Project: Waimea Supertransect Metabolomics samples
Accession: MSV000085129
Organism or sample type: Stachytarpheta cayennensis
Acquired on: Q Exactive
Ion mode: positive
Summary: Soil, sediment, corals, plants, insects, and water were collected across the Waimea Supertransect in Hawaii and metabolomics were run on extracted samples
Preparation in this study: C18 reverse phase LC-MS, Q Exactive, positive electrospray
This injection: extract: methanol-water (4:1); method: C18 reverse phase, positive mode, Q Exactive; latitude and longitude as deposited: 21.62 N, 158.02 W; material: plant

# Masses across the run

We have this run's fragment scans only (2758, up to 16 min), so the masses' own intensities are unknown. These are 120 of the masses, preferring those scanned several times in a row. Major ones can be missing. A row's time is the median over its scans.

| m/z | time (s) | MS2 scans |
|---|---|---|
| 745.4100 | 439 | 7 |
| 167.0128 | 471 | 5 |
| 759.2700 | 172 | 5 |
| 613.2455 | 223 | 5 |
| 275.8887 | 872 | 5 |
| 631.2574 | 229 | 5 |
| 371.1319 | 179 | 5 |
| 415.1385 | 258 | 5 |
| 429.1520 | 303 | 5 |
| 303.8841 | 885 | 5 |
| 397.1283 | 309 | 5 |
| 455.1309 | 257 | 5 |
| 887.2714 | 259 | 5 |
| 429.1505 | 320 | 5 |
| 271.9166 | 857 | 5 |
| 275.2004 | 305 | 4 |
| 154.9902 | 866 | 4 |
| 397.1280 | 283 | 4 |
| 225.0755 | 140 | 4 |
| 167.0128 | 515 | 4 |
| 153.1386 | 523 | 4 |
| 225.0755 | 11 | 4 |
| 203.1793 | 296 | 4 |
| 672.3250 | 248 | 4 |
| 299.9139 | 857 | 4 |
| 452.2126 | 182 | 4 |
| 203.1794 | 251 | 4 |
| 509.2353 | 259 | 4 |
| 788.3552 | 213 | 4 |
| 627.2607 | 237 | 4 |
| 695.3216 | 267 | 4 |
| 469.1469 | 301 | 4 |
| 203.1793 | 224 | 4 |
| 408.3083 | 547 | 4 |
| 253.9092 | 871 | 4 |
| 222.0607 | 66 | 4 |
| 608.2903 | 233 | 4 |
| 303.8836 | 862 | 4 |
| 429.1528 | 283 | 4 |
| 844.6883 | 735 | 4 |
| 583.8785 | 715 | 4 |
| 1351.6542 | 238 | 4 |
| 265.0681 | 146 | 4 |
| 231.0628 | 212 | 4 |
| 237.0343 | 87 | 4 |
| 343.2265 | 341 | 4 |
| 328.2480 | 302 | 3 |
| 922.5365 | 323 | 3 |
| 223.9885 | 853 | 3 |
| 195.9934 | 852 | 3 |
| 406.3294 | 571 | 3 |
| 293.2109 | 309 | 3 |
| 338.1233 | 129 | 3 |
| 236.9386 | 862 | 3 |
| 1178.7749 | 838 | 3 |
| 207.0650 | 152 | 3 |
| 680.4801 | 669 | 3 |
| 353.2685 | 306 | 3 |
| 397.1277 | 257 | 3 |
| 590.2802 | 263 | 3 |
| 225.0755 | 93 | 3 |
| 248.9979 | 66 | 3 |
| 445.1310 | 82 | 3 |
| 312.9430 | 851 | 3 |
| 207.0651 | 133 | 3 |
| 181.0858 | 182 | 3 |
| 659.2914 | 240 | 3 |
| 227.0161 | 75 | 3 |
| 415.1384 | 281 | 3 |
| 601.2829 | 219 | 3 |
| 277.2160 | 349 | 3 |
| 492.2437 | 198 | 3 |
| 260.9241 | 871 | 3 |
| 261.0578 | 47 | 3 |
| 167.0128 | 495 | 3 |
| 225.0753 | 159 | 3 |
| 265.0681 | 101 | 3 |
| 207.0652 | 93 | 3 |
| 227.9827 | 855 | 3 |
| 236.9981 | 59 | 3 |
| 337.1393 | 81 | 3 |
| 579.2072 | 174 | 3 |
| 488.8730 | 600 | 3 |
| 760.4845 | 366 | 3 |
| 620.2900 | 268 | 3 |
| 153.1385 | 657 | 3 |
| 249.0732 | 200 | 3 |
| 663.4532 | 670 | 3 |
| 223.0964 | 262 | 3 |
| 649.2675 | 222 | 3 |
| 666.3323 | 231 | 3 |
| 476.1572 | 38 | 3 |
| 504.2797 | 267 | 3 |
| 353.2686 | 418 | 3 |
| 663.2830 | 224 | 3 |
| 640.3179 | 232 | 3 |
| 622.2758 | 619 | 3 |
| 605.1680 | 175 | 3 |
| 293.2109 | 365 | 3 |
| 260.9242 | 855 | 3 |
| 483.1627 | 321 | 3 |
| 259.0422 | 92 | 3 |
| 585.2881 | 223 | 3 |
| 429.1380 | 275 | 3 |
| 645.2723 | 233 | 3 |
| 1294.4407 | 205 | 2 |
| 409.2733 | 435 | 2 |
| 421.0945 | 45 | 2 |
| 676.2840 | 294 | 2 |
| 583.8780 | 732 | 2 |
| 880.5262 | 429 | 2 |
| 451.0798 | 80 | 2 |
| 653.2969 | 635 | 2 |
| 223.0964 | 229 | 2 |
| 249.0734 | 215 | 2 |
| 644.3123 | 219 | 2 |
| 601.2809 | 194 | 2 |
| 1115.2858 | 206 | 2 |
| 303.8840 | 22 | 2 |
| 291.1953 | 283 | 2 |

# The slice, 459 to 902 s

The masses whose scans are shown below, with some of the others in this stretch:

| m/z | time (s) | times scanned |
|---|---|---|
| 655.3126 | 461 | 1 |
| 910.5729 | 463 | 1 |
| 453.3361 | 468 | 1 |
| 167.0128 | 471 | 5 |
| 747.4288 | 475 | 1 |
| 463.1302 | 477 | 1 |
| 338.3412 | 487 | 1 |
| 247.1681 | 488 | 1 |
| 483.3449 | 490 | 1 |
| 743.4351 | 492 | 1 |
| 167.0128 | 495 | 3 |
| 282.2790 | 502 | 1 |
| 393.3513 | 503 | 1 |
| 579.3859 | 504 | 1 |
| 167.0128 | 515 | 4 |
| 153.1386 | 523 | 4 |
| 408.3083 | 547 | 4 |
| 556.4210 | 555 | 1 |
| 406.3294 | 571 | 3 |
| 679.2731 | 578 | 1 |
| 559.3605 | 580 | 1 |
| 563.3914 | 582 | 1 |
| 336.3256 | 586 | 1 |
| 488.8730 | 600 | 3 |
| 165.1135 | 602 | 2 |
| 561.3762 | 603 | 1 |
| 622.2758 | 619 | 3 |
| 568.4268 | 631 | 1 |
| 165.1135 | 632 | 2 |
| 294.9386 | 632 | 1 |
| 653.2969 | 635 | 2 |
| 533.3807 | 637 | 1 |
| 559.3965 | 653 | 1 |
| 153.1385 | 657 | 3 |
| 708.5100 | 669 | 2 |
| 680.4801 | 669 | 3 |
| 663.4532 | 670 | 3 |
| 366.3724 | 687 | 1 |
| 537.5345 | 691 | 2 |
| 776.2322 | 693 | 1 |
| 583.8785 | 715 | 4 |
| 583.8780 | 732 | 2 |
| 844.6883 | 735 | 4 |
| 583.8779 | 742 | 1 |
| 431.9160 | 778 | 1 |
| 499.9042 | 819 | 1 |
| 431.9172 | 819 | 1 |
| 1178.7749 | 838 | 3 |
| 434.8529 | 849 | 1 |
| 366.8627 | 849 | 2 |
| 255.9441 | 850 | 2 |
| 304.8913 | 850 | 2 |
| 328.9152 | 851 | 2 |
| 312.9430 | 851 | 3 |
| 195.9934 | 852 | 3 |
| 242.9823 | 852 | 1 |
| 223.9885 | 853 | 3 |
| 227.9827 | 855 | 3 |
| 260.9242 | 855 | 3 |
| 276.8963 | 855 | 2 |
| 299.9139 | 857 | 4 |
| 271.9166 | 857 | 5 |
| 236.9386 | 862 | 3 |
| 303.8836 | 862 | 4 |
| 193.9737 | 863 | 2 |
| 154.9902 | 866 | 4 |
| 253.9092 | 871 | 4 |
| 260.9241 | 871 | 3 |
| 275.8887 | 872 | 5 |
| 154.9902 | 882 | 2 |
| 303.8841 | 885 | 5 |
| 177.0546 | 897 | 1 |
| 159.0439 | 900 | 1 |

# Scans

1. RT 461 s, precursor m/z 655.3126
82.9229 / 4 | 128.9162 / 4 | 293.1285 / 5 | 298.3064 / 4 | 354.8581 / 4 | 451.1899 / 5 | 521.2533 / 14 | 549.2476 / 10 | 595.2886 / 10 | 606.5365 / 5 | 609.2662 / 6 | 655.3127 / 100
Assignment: Ion formula probably C37H43N4O7+.

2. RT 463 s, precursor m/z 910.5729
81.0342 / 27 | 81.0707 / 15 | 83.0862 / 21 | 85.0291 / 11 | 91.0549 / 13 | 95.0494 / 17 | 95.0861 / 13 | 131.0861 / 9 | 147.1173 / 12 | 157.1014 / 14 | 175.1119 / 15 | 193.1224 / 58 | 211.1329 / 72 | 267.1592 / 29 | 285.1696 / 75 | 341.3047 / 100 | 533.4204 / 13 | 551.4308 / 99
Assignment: C45H84NO17+; most likely C45H80O17 as [M+NH4]+. No structure assigned. Confidence 0.81.
Peak assignments:
m/z 551.4308 C33H59O6+
m/z 533.4204 C33H57O5+
m/z 341.3047 C21H41O3+
m/z 285.1696 C15H25O5+
m/z 267.1592 C15H23O4+
m/z 211.1329 C12H19O3+
m/z 193.1224 C12H17O2+
m/z 175.1119 C12H15O+
m/z 157.1014 C12H13+
m/z 147.1173 C11H15+
m/z 131.0861 C10H11+
m/z 95.0861 C7H11+
m/z 95.0494 C6H7O+
m/z 91.0549 C7H7+
m/z 85.0291 C4H5O2+
m/z 83.0862 C6H11+
m/z 81.0707 C6H9+
m/z 81.0342 C5H5O+

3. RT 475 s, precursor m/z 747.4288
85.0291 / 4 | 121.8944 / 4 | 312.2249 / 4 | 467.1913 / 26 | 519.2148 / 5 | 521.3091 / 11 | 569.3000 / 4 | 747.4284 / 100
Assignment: Ion formula probably C39H64NaO12+. This scan alone may not settle the call. Confidence 0.69.
Peak assignments:
m/z 747.4284 C39H64NaO12+ (precursor)
m/z 521.3091 C27H46NaO8+
m/z 85.0291 C4H5O2+

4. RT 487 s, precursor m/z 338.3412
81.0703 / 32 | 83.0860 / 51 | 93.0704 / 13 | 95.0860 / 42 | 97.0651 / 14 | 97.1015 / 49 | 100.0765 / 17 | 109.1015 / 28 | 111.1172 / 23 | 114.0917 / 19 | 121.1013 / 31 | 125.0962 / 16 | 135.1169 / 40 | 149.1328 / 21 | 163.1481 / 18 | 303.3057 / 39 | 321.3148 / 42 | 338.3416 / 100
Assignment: C22H44NO+; most likely C22H43NO as [M+H]+. No structure assigned. Confidence 0.97. Class: Fatty Acyls.
Peak assignments:
m/z 338.3416 C22H44NO+ (precursor)
m/z 321.3148 C22H41O+ loss of NH3
m/z 303.3057 C22H39+ loss of H2O + NH3
m/z 163.1481 C12H19+
m/z 149.1328 C11H17+
m/z 135.1169 C10H15+
m/z 125.0962 C8H13O+
m/z 121.1013 C9H13+
m/z 114.0917 C6H12NO+
m/z 111.1172 C8H15+
m/z 109.1015 C8H13+
m/z 100.0765 C5H10NO+
m/z 97.1015 C7H13+
m/z 97.0651 C6H9O+
m/z 95.0860 C7H11+
m/z 93.0704 C7H9+
m/z 83.0860 C6H11+
m/z 81.0703 C6H9+

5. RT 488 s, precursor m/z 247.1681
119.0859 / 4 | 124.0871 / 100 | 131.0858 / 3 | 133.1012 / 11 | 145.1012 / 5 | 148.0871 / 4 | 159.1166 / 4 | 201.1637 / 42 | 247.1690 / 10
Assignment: Ion formula probably C16H23O2+. This scan alone may not settle the call.

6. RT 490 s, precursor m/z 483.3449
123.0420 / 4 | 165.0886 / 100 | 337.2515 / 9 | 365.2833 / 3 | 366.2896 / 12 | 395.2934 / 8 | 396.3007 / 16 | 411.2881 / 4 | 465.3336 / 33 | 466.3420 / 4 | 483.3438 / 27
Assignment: Candidate ion formulas, none certain: C29H48NaO4+ 0.29.

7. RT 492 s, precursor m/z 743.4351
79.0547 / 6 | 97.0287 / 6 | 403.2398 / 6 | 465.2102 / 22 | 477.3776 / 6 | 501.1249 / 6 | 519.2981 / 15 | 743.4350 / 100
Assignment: C40H64NaO11+; most likely C40H64O11 as [M+Na]+. No structure assigned. This scan alone may not settle the call. Confidence 0.71.
Peak assignments:
m/z 743.4350 C40H64NaO11+ (precursor)
m/z 465.2102 C22H34NaO9+
m/z 97.0287 C5H5O2+
m/z 79.0547 C6H7+

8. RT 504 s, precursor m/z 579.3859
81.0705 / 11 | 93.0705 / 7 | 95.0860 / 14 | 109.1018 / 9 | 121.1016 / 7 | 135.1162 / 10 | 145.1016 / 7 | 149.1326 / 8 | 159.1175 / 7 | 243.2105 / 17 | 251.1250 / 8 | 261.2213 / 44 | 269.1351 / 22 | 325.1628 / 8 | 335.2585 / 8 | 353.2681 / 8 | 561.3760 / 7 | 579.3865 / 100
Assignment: Mass differences fit H2O to 561.3760. By mass alone: 159.1175 C12H15+, 149.1326 C11H17+, 145.1016 C11H13+, 121.1016 C9H13+, 109.1018 C8H13+, 95.0860 C7H11+, 93.0705 C7H9+, 81.0705 C6H9+.

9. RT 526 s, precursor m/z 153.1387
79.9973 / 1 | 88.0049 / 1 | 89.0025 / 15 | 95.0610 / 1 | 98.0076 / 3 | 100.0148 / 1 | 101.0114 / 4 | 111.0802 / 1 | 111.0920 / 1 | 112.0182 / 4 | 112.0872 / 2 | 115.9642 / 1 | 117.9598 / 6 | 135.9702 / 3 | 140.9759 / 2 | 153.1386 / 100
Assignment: Ion formula probably C9H17N2+. This spectrum alone may not be enough to confirm it.

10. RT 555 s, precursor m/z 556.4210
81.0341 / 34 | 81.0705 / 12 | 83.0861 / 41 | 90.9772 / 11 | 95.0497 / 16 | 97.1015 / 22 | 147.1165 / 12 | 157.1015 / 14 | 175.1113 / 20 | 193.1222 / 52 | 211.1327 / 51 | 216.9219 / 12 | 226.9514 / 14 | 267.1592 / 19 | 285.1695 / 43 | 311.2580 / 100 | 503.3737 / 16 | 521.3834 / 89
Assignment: Ion formula probably C31H58NO7+.
Peak assignments:
m/z 521.3834 C31H53O6+ loss of H2O + NH3
m/z 503.3737 C31H51O5+ loss of 2 H2O + NH3
m/z 311.2580 C19H35O3+
m/z 285.1695 C15H25O5+
m/z 267.1592 C15H23O4+
m/z 211.1327 C12H19O3+
m/z 193.1222 C12H17O2+
m/z 175.1113 C12H15O+
m/z 157.1015 C12H13+
m/z 147.1165 C11H15+
m/z 97.1015 C7H13+
m/z 95.0497 C6H7O+
m/z 83.0861 C6H11+
m/z 81.0705 C6H9+
m/z 81.0341 C5H5O+

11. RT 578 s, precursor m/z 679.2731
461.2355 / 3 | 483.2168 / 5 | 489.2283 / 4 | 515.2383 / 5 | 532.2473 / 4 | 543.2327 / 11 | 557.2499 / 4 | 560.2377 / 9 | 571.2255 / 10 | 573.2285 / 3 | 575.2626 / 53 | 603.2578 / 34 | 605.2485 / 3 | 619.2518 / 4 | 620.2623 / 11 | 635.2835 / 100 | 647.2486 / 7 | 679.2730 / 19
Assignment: Ion formula probably C36H40N4NaO8+. Confidence 0.50.
Peak assignments:
m/z 679.2730 C36H40N4NaO8+ (precursor)
m/z 647.2486 C35H36N4NaO7+ loss of CH4O
m/z 635.2835 C35H40N4NaO6+ loss of CO2
m/z 619.2518 C34H36N4NaO6+ loss of C2H4O2
m/z 603.2578 C34H36N4NaO5+ loss of C2H4O3
m/z 560.2377 C29H35N3NaO7+
Chance of each structure for C36H40N4O8 [M+Na]+:
0.08 Cc1c2[nH]c(c1CCC(=O)O)C=c1[nH]c(c(CCC(=O)O)c1C)=Cc1[nH]c(c(CCC(=O)O)c1C)C=c1[nH]c(c(CCC(=O)O)c1C)=C2
0.04 CCc1c(C)c2cc3[nH]c(cc4nc(c(CC(=O)OC)c5nc(cc1[nH]2)C(C)=C5C(=O)OC)C(CCC(=O)OC)C4C)c(C)c3C(=O)O
0.88 not listed

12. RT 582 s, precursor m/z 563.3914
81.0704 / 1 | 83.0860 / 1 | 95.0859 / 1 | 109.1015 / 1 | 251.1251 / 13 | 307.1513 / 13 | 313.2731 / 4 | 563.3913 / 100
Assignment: Ion formula probably C31H56NaO7+.
Peak assignments:
m/z 563.3913 C31H56NaO7+ (precursor)
m/z 307.1513 C15H24NaO5+
m/z 251.1251 C12H20NaO4+
m/z 95.0859 C7H11+
m/z 83.0860 C6H11+
m/z 81.0704 C6H9+

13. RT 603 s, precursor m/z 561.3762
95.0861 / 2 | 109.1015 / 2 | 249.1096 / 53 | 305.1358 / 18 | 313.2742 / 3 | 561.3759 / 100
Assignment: Ion formula probably C31H54NaO7+. Confidence 0.69.
Peak assignments:
m/z 561.3759 C31H54NaO7+ (precursor)
m/z 313.2742 C19H37O3+
m/z 305.1358 C15H22NaO5+
m/z 249.1096 C12H18NaO4+

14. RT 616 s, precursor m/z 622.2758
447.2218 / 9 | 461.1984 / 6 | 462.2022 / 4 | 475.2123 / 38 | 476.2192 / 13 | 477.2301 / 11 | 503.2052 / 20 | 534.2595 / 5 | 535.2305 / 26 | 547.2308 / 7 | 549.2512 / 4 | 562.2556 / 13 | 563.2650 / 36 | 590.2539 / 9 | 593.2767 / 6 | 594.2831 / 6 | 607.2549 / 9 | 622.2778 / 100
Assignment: Mass differences fit CO to 594.2831, C2H4O2 to 562.2556, C6H10O4 to 476.2192.

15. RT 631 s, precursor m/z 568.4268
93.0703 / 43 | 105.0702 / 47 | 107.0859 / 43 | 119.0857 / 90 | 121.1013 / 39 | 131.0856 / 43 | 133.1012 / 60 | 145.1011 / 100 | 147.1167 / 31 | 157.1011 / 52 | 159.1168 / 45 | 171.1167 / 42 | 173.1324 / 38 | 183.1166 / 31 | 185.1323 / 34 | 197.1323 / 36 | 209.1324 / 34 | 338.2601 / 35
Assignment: By mass alone: 173.1324 C13H17+, 171.1167 C13H15+, 159.1168 C12H15+, 157.1011 C12H13+, 147.1167 C11H15+, 145.1011 C11H13+, 133.1012 C10H13+, 131.0856 C10H11+, 121.1013 C9H13+, 119.0857 C9H11+, 107.0859 C8H11+, 105.0702 C8H9+, 93.0703 C7H9+. Candidate ion formulas, none certain: C36H59NO2P+ 0.12.

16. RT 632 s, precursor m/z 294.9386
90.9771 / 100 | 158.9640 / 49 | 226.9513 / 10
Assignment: Likely salt cluster ion. Confidence 0.80.

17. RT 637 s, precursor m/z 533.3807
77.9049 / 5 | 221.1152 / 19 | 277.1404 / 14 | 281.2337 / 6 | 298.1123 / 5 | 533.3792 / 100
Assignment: Ion formula probably C30H54NaO6+.

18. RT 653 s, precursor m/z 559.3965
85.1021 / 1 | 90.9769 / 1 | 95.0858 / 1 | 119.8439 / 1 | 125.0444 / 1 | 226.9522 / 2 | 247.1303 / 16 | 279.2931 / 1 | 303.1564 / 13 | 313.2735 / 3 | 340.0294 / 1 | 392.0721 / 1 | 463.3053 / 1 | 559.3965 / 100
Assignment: Ion formula probably C32H56NaO6+.
Peak assignments:
m/z 559.3965 C32H56NaO6+ (precursor)
m/z 313.2735 C19H37O3+
m/z 303.1564 C16H24NaO4+
m/z 247.1303 C13H20NaO3+
m/z 125.0444 C3H9O5+
m/z 95.0858 C7H11+
m/z 85.1021 C6H13+

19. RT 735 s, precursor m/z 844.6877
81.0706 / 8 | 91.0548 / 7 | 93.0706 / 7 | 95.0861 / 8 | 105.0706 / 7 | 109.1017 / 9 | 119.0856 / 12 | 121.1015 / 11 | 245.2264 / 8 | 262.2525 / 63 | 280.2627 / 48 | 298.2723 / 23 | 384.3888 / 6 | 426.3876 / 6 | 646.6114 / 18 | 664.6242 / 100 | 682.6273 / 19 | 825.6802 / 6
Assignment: C48H94NO10+; most likely C48H93NO10 as [M+H]+. No structure assigned. Confidence 0.89.
Peak assignments:
m/z 682.6273 C46H82O3+•
m/z 664.6242 C42H82NO4+
m/z 262.2525 C18H32N+
m/z 245.2264 C18H29+
m/z 121.1015 C9H13+
m/z 119.0856 C9H11+
m/z 109.1017 C8H13+
m/z 105.0706 C8H9+
m/z 95.0861 C7H11+
m/z 93.0706 C7H9+
m/z 91.0548 C7H7+
m/z 81.0706 C6H9+

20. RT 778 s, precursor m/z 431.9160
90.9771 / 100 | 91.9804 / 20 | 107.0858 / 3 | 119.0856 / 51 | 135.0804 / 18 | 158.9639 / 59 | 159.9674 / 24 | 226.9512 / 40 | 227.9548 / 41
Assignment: Likely inorganic or metal-containing ion. Confidence 0.80.

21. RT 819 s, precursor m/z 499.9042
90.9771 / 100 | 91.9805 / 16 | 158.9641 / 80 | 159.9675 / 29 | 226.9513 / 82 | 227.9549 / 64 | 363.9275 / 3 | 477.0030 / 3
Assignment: Likely inorganic or metal-containing ion. Confidence 0.80.

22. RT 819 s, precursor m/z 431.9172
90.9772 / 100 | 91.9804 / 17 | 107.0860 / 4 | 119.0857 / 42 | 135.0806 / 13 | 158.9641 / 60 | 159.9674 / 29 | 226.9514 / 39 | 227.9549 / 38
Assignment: Likely inorganic or metal-containing ion. Confidence 0.80.

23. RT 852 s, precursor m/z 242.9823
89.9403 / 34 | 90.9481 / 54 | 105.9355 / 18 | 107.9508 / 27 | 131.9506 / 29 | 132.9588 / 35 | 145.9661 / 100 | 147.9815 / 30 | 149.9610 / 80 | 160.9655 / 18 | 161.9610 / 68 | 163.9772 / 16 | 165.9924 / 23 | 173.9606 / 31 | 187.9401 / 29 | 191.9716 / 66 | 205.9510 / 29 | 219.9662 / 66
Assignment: Likely inorganic or metal-containing ion. Confidence 0.80.

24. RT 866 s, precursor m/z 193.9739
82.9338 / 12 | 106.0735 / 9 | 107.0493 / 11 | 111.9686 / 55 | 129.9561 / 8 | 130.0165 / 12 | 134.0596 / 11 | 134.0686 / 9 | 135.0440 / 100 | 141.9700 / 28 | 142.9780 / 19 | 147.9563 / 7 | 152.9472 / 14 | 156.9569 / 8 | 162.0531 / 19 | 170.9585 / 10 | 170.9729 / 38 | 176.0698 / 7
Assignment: Likely inorganic or metal-containing ion. Confidence 0.80.

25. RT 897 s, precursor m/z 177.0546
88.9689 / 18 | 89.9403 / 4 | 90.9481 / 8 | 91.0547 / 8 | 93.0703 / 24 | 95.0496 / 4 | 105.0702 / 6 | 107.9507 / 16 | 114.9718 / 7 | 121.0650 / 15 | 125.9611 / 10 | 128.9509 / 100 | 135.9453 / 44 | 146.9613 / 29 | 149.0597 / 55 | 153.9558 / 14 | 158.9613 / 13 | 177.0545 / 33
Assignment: Ion formula probably C10H9O3+. Some main peaks are unassigned, so the spectrum may be mixed.

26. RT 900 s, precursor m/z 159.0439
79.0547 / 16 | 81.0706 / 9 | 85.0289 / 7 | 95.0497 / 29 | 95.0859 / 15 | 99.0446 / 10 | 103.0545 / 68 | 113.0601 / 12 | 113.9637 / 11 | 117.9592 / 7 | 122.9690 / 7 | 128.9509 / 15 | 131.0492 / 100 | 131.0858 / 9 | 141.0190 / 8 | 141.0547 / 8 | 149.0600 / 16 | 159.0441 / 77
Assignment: Composition C10H7O2+; not identified further. Confidence 0.99.
Peak assignments:
m/z 159.0441 C10H7O2+ (precursor)
m/z 131.0492 C9H7O+ loss of CO
m/z 103.0545 C8H7+ loss of C2O2

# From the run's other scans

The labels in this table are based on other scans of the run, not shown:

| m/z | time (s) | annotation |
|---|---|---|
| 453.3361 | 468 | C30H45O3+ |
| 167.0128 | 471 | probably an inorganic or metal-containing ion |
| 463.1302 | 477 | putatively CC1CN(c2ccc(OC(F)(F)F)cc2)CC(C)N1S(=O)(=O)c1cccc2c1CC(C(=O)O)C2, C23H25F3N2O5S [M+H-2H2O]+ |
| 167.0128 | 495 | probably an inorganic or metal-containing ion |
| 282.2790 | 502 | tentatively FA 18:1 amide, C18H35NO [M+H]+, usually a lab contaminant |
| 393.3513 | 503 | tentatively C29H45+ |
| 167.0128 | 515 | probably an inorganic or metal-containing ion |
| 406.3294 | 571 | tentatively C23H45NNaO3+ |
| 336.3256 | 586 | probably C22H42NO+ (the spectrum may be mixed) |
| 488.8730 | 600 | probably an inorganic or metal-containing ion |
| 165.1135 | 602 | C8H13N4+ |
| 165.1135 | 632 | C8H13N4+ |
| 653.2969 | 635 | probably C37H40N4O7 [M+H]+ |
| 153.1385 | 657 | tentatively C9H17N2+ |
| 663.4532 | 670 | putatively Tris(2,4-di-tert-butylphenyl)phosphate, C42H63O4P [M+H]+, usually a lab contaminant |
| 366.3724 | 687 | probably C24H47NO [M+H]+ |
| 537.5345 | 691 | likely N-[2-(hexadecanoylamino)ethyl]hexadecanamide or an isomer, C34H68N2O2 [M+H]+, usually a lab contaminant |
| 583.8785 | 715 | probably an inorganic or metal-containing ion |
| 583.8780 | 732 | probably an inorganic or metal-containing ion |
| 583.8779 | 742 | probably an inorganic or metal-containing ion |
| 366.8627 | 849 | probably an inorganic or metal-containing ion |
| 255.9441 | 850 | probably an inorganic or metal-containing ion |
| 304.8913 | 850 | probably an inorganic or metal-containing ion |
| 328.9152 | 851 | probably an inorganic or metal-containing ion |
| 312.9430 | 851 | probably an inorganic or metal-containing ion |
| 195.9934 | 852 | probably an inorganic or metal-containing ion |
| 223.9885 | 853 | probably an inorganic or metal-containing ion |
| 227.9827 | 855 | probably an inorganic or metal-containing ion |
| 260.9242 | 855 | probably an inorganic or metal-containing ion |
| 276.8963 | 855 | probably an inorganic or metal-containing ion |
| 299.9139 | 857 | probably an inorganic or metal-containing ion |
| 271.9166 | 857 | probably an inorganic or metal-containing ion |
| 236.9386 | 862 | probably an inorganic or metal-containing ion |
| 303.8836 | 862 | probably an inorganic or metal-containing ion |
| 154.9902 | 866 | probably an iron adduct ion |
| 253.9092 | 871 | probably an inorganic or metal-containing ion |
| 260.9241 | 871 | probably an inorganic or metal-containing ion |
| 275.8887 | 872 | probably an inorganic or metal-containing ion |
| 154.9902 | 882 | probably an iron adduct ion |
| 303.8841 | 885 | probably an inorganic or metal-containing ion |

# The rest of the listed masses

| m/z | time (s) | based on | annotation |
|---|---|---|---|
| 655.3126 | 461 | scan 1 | tentatively C37H43N4O7+ |
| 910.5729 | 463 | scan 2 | probably C45H80O17 [M+NH4]+ |
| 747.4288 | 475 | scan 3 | tentatively C39H64NaO12+ |
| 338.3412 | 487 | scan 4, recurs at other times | probably C22H43NO [M+H]+ (perhaps background, or a peak's tail) |
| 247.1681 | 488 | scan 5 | tentatively C16H23O2+ |
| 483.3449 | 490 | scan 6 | not assigned |
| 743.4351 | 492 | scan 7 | probably C40H64O11 [M+Na]+ |
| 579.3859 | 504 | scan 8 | not assigned |
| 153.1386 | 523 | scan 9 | tentatively C9H17N2+ |
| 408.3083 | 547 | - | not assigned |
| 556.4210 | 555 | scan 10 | tentatively C31H58NO7+ |
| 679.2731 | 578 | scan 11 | tentatively C36H40N4NaO8+ |
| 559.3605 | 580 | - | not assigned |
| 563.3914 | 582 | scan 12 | tentatively C31H56NaO7+ |
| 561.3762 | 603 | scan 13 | tentatively C31H54NaO7+ |
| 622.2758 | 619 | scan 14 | not assigned |
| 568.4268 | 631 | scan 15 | not assigned |
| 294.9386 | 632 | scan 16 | probably a salt cluster ion |
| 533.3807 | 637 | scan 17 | tentatively C30H54NaO6+ |
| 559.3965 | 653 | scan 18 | tentatively C32H56NaO6+ |
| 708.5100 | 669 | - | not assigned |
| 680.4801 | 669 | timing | probably [M+NH4]+ of the molecule that gives 663.4532 (putatively Tris(2,4-di-tert-butylphenyl)phosphate), usually a lab contaminant |
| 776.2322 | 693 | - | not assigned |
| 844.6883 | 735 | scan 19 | probably C48H93NO10 [M+H]+ |
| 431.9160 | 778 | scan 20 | probably an inorganic or metal-containing ion |
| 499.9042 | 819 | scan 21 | probably an inorganic or metal-containing ion |
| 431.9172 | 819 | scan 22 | probably an inorganic or metal-containing ion |
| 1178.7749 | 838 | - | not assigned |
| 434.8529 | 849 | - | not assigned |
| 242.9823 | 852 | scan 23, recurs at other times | probably an inorganic or metal-containing ion (perhaps background, or a peak's tail) |
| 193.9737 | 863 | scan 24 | probably an inorganic or metal-containing ion |
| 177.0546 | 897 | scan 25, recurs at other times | tentatively C10H9O3+ (the spectrum may be mixed) (perhaps background, or a peak's tail) |
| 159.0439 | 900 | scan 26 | C10H7O2+ |

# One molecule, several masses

- At 670 s, 2 masses probably come from one molecule, putatively Tris(2,4-di-tert-butylphenyl)phosphate (C42H63O4P), usually a lab contaminant: 663.4532 [M+H]+ and 680.4801 [M+NH4]+.